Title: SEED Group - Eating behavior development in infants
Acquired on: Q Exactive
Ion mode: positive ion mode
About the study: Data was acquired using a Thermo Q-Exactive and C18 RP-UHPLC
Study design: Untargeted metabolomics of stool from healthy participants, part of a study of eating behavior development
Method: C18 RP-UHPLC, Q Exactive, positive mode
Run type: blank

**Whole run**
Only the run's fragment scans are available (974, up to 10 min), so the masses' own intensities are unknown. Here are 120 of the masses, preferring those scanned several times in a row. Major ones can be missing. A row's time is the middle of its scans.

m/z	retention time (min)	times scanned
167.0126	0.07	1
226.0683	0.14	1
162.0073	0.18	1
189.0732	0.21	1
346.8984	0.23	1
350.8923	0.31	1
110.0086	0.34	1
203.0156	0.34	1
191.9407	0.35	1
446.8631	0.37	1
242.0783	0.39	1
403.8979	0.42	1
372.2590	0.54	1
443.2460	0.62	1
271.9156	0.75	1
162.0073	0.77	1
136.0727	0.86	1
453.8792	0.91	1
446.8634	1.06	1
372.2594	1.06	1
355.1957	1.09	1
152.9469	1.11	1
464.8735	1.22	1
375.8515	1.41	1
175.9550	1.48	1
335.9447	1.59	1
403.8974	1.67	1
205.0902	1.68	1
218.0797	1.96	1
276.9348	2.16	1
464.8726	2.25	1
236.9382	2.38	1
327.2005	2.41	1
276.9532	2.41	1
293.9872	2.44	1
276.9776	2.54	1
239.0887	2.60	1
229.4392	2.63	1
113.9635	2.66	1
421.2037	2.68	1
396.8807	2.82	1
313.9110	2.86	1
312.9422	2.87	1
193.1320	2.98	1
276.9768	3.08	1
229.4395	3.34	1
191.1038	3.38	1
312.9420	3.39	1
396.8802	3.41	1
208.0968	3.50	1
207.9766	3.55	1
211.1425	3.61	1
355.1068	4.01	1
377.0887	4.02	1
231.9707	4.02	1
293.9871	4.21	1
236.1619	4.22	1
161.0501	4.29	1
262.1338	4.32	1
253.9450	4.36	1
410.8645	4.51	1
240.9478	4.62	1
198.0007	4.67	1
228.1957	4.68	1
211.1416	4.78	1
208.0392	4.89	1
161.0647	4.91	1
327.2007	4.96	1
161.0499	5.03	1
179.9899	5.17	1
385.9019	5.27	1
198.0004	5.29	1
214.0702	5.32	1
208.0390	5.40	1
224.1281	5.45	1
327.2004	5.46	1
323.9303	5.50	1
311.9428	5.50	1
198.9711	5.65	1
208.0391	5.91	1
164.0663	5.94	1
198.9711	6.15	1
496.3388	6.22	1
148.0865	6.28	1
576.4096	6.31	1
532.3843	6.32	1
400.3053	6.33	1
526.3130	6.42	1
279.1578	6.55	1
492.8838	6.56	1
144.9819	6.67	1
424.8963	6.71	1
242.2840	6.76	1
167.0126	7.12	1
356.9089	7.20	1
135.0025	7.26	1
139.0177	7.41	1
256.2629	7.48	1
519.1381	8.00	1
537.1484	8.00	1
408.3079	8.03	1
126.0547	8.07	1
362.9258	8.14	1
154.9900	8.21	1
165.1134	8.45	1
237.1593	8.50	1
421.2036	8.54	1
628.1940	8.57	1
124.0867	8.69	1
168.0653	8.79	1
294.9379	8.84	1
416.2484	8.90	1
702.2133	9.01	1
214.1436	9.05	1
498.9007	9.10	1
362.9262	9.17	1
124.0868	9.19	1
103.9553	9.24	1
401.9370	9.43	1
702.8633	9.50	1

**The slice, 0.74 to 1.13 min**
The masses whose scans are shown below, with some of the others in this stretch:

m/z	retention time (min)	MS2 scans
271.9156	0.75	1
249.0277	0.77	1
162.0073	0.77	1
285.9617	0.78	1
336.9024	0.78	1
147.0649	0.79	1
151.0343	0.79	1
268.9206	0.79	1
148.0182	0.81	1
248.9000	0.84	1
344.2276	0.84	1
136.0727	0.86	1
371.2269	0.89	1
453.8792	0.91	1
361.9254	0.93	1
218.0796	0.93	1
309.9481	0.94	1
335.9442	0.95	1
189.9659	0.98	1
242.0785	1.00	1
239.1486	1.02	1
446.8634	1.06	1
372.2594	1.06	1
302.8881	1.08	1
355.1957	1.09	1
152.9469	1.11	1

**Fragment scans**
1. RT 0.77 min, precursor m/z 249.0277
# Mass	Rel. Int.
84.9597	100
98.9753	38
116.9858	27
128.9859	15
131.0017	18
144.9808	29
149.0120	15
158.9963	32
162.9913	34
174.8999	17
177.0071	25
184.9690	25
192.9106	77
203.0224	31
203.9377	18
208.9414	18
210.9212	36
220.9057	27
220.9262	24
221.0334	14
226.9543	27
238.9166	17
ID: Reads as inorganic or metal-containing ion. Confidence 0.80.

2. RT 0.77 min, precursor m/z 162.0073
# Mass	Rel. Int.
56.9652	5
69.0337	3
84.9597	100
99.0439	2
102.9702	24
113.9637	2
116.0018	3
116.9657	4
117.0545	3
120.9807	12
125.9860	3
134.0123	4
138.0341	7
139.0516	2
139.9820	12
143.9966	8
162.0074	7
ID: Reads as metal adduct ion. Confidence 0.64.

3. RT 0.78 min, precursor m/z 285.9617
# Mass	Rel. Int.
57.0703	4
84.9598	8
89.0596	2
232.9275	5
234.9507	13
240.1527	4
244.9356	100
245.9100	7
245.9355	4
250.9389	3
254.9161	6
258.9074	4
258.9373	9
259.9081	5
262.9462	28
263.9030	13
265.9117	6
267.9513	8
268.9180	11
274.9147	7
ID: Reads as inorganic or metal-containing ion. Confidence 0.80.

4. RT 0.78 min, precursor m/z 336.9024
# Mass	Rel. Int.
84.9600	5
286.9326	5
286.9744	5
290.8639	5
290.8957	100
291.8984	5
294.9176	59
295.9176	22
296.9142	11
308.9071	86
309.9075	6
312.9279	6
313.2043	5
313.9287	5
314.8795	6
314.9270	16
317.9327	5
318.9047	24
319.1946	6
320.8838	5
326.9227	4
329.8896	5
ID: Reads as inorganic or metal-containing ion. Confidence 0.80.

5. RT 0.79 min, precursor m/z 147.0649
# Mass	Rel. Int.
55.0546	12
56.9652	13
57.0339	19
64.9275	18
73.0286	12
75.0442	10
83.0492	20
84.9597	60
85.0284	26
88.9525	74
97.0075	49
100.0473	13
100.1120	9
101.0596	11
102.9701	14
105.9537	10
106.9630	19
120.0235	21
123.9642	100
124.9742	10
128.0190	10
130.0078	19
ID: C6H11O4+; most likely C6H10O4 as [M+H]+. No structure assigned. Some main peaks are unassigned, so the spectrum may be mixed.

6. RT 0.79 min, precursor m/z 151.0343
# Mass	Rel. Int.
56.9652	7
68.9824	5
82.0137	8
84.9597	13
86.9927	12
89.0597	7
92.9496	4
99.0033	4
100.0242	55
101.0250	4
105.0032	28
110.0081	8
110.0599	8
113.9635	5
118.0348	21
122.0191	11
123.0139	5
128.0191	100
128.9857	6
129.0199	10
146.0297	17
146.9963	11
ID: No formula scored well. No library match.

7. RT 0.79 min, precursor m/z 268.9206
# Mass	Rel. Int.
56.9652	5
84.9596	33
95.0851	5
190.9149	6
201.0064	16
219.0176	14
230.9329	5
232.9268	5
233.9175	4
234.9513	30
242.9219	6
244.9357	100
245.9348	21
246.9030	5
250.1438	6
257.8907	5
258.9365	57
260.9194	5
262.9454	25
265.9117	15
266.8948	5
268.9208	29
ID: Reads as inorganic or metal-containing ion. Confidence 0.80.

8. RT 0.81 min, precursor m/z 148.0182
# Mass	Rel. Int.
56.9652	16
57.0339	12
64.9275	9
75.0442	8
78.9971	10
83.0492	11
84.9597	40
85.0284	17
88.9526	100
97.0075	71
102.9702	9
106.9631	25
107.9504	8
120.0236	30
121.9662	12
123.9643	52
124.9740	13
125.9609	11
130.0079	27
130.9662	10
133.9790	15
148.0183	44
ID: Neutral losses: H2O to 130.0079, CO to 120.0236. Low-mass fragments fit 85.0284 C4H5O2+, 83.0492 C5H7O+, 75.0442 C3H7O2+, 57.0339 C3H5O+. No formula scored well. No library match.

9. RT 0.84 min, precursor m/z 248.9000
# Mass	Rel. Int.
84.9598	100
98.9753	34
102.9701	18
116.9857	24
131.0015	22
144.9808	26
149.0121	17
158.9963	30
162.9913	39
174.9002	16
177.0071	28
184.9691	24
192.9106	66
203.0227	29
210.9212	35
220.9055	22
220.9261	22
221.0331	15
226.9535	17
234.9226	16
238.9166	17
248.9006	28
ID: Reads as inorganic or metal-containing ion. Confidence 0.65.

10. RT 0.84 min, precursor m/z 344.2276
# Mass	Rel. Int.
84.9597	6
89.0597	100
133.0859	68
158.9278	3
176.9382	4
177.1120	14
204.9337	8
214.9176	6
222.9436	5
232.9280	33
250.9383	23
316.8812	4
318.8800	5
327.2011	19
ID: Best structure, with high confidence: heptaethylene glycol, OCCOCCOCCOCCOCCOCCOCCO (C14H30O8, [M+NH4]+). A better scan would help confirm this. Confidence 0.93.
Structure candidates for C14H30O8 [M+NH4]+, most likely first: heptaethylene glycol, OCCOCCOCCOCCOCCOCCOCCO: 93%; other: 7%
Peak assignments: 89.0597 C4H9O2+ (piece *CCOCCO); 133.0859 C6H13O3+ (piece *CCOCCOCCO); 177.1120 C8H17O4+ (piece *CCOCCOCCOCCO); 327.2011 C14H31O8+ loss of NH3

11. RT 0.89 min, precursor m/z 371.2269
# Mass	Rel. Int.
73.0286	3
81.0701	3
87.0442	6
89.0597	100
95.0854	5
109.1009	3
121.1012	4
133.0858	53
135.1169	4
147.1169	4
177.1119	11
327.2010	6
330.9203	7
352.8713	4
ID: [M+H]+ of C16H34O9, probably Octaethylene glycol, OCCOCCOCCOCCOCCOCCOCCOCCO. Confidence 0.89. Class: Organooxygen compounds.
Structure candidates for C16H34O9 [M+H]+, most likely first: Octaethylene glycol, OCCOCCOCCOCCOCCOCCOCCOCCO: 89%; other: 11%
Peak assignments: 87.0442 C4H7O2+; 89.0597 C4H9O2+ (piece *CCOCCO); 95.0854 C7H11+; 133.0858 C6H13O3+ (piece *CCOCCOCCO); 177.1119 C8H17O4+ (piece *CCOCCOCCOCCO); 327.2010 C14H31O8+ loss of C2H4O

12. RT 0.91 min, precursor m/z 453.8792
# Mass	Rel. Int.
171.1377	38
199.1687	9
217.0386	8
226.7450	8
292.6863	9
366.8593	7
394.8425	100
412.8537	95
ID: Reads as inorganic or metal-containing ion. Confidence 0.80.

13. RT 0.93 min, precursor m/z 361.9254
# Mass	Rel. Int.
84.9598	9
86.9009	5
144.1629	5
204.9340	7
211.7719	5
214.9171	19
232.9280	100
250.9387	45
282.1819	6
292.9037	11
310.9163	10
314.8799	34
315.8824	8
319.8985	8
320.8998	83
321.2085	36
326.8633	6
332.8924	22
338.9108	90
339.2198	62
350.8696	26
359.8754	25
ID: Reads as inorganic or metal-containing ion. Confidence 0.80.

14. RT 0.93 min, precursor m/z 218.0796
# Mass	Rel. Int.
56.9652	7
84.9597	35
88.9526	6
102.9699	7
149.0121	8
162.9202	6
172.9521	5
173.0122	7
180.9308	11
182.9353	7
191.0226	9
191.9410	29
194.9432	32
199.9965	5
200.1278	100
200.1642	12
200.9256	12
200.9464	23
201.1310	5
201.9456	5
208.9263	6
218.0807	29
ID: Tentative composition C10H13NNaO3+. Another ion of the same compound would help confirm this.

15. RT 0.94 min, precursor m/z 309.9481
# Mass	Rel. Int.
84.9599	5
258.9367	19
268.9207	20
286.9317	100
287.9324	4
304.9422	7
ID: Reads as inorganic or metal-containing ion. Confidence 0.80.

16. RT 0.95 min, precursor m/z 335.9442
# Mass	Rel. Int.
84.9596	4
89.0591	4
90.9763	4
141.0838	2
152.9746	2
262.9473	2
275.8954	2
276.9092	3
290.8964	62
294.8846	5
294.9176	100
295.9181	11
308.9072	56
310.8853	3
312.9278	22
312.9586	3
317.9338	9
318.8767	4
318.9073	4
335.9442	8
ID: Reads as inorganic or metal-containing ion. Confidence 0.80.

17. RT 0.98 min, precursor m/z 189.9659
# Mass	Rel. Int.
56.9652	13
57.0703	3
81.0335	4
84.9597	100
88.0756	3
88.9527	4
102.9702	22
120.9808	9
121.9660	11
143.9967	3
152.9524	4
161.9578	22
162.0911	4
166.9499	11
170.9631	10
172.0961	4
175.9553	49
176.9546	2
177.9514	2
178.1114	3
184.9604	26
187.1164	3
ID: Reads as inorganic or metal-containing ion. Confidence 0.80.

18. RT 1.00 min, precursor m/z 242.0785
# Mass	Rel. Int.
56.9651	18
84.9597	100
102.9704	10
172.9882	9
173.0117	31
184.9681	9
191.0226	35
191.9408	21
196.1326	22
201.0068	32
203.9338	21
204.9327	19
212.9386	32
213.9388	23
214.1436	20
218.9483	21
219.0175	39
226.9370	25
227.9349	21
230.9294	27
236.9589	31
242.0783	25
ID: Tentative composition C12H13NNaO3+. Another ion of the same compound would help confirm this. Some main peaks are unassigned, so the spectrum may be mixed.

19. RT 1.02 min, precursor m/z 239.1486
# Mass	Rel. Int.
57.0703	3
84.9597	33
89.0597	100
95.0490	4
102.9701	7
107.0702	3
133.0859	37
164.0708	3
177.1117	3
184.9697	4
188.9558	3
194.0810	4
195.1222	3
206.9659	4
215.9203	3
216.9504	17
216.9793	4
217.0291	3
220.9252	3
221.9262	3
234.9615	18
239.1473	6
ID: [M+H]+ of C10H22O6, probably pentaethylene glycol, OCCOCCOCCOCCOCCO. Confidence 0.86. Class: Organooxygen compounds.
Structure candidates for C10H22O6 [M+H]+, most likely first: pentaethylene glycol, OCCOCCOCCOCCOCCO: 86%; other: 14%
Peak assignments: 89.0597 C4H9O2+ (piece *CCOCCO); 95.0490 C6H7O+; 133.0859 C6H13O3+ (piece *CCOCCOCCO); 239.1473 precursor

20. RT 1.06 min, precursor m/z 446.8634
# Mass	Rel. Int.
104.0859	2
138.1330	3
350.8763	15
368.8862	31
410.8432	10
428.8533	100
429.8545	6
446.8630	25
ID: Reads as inorganic or metal-containing ion. Confidence 0.80.

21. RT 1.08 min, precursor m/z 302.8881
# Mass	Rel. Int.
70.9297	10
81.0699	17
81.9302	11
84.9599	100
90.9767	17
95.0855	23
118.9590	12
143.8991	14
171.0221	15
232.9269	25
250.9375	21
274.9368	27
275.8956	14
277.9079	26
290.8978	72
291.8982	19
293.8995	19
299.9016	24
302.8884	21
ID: Reads as inorganic or metal-containing ion. Confidence 0.65.

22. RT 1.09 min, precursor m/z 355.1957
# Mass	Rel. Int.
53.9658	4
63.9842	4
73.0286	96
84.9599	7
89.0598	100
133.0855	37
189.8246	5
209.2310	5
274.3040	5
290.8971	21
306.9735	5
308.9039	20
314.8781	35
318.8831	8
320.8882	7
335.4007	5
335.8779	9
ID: C15H31O9+; most likely C15H30O9 as [M+H]+. No structure assigned. Confidence 0.74.
Structure candidates for C15H30O9 [M+H]+, most likely first: O=C(O)CCOCCOCCOCCOCCOCCOCCO: 27%; O=COCCOCCOCCOCCOCCOCCOCCO (in silico): 12%; other: 61%
Peak assignments: 73.0286 C3H5O2+; 89.0598 C4H9O2+; 133.0855 C6H13O3+

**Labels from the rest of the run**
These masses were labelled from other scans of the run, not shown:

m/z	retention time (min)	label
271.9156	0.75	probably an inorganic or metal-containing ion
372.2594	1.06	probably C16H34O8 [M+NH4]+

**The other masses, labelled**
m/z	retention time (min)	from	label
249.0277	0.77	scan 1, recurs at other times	probably an inorganic or metal-containing ion (perhaps background, or a peak's tail)
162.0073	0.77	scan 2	probably a metal adduct ion
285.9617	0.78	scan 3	probably an inorganic or metal-containing ion
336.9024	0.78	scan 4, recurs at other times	probably an inorganic or metal-containing ion (perhaps background, or a peak's tail)
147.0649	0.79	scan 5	probably C6H10O4 [M+H]+ (the spectrum may be mixed)
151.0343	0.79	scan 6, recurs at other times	no label (perhaps background, or a peak's tail)
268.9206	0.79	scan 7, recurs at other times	probably an inorganic or metal-containing ion (perhaps background, or a peak's tail)
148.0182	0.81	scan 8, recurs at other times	no label (perhaps background, or a peak's tail)
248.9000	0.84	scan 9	probably an inorganic or metal-containing ion
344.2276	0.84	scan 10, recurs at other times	likely heptaethylene glycol, C14H30O8 [M+NH4]+, usually a lab contaminant (perhaps background, or a peak's tail)
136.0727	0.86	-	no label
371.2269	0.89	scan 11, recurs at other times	likely Octaethylene glycol, C16H34O9 [M+H]+, usually a lab contaminant (perhaps background, or a peak's tail)
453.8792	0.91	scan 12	probably an inorganic or metal-containing ion
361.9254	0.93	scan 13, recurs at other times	probably an inorganic or metal-containing ion (perhaps background, or a peak's tail)
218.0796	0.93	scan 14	tentatively C10H13NNaO3+
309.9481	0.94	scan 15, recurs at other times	probably an inorganic or metal-containing ion (perhaps background, or a peak's tail)
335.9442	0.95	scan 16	probably an inorganic or metal-containing ion
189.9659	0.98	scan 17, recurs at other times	probably an inorganic or metal-containing ion (perhaps background, or a peak's tail)
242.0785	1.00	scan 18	tentatively C12H13NNaO3+ (the spectrum may be mixed)
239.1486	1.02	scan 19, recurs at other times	likely pentaethylene glycol, C10H22O6 [M+H]+, usually a lab contaminant (perhaps background, or a peak's tail)
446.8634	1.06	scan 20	probably an inorganic or metal-containing ion
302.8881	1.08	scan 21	probably an inorganic or metal-containing ion
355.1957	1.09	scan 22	probably C15H30O9 [M+H]+
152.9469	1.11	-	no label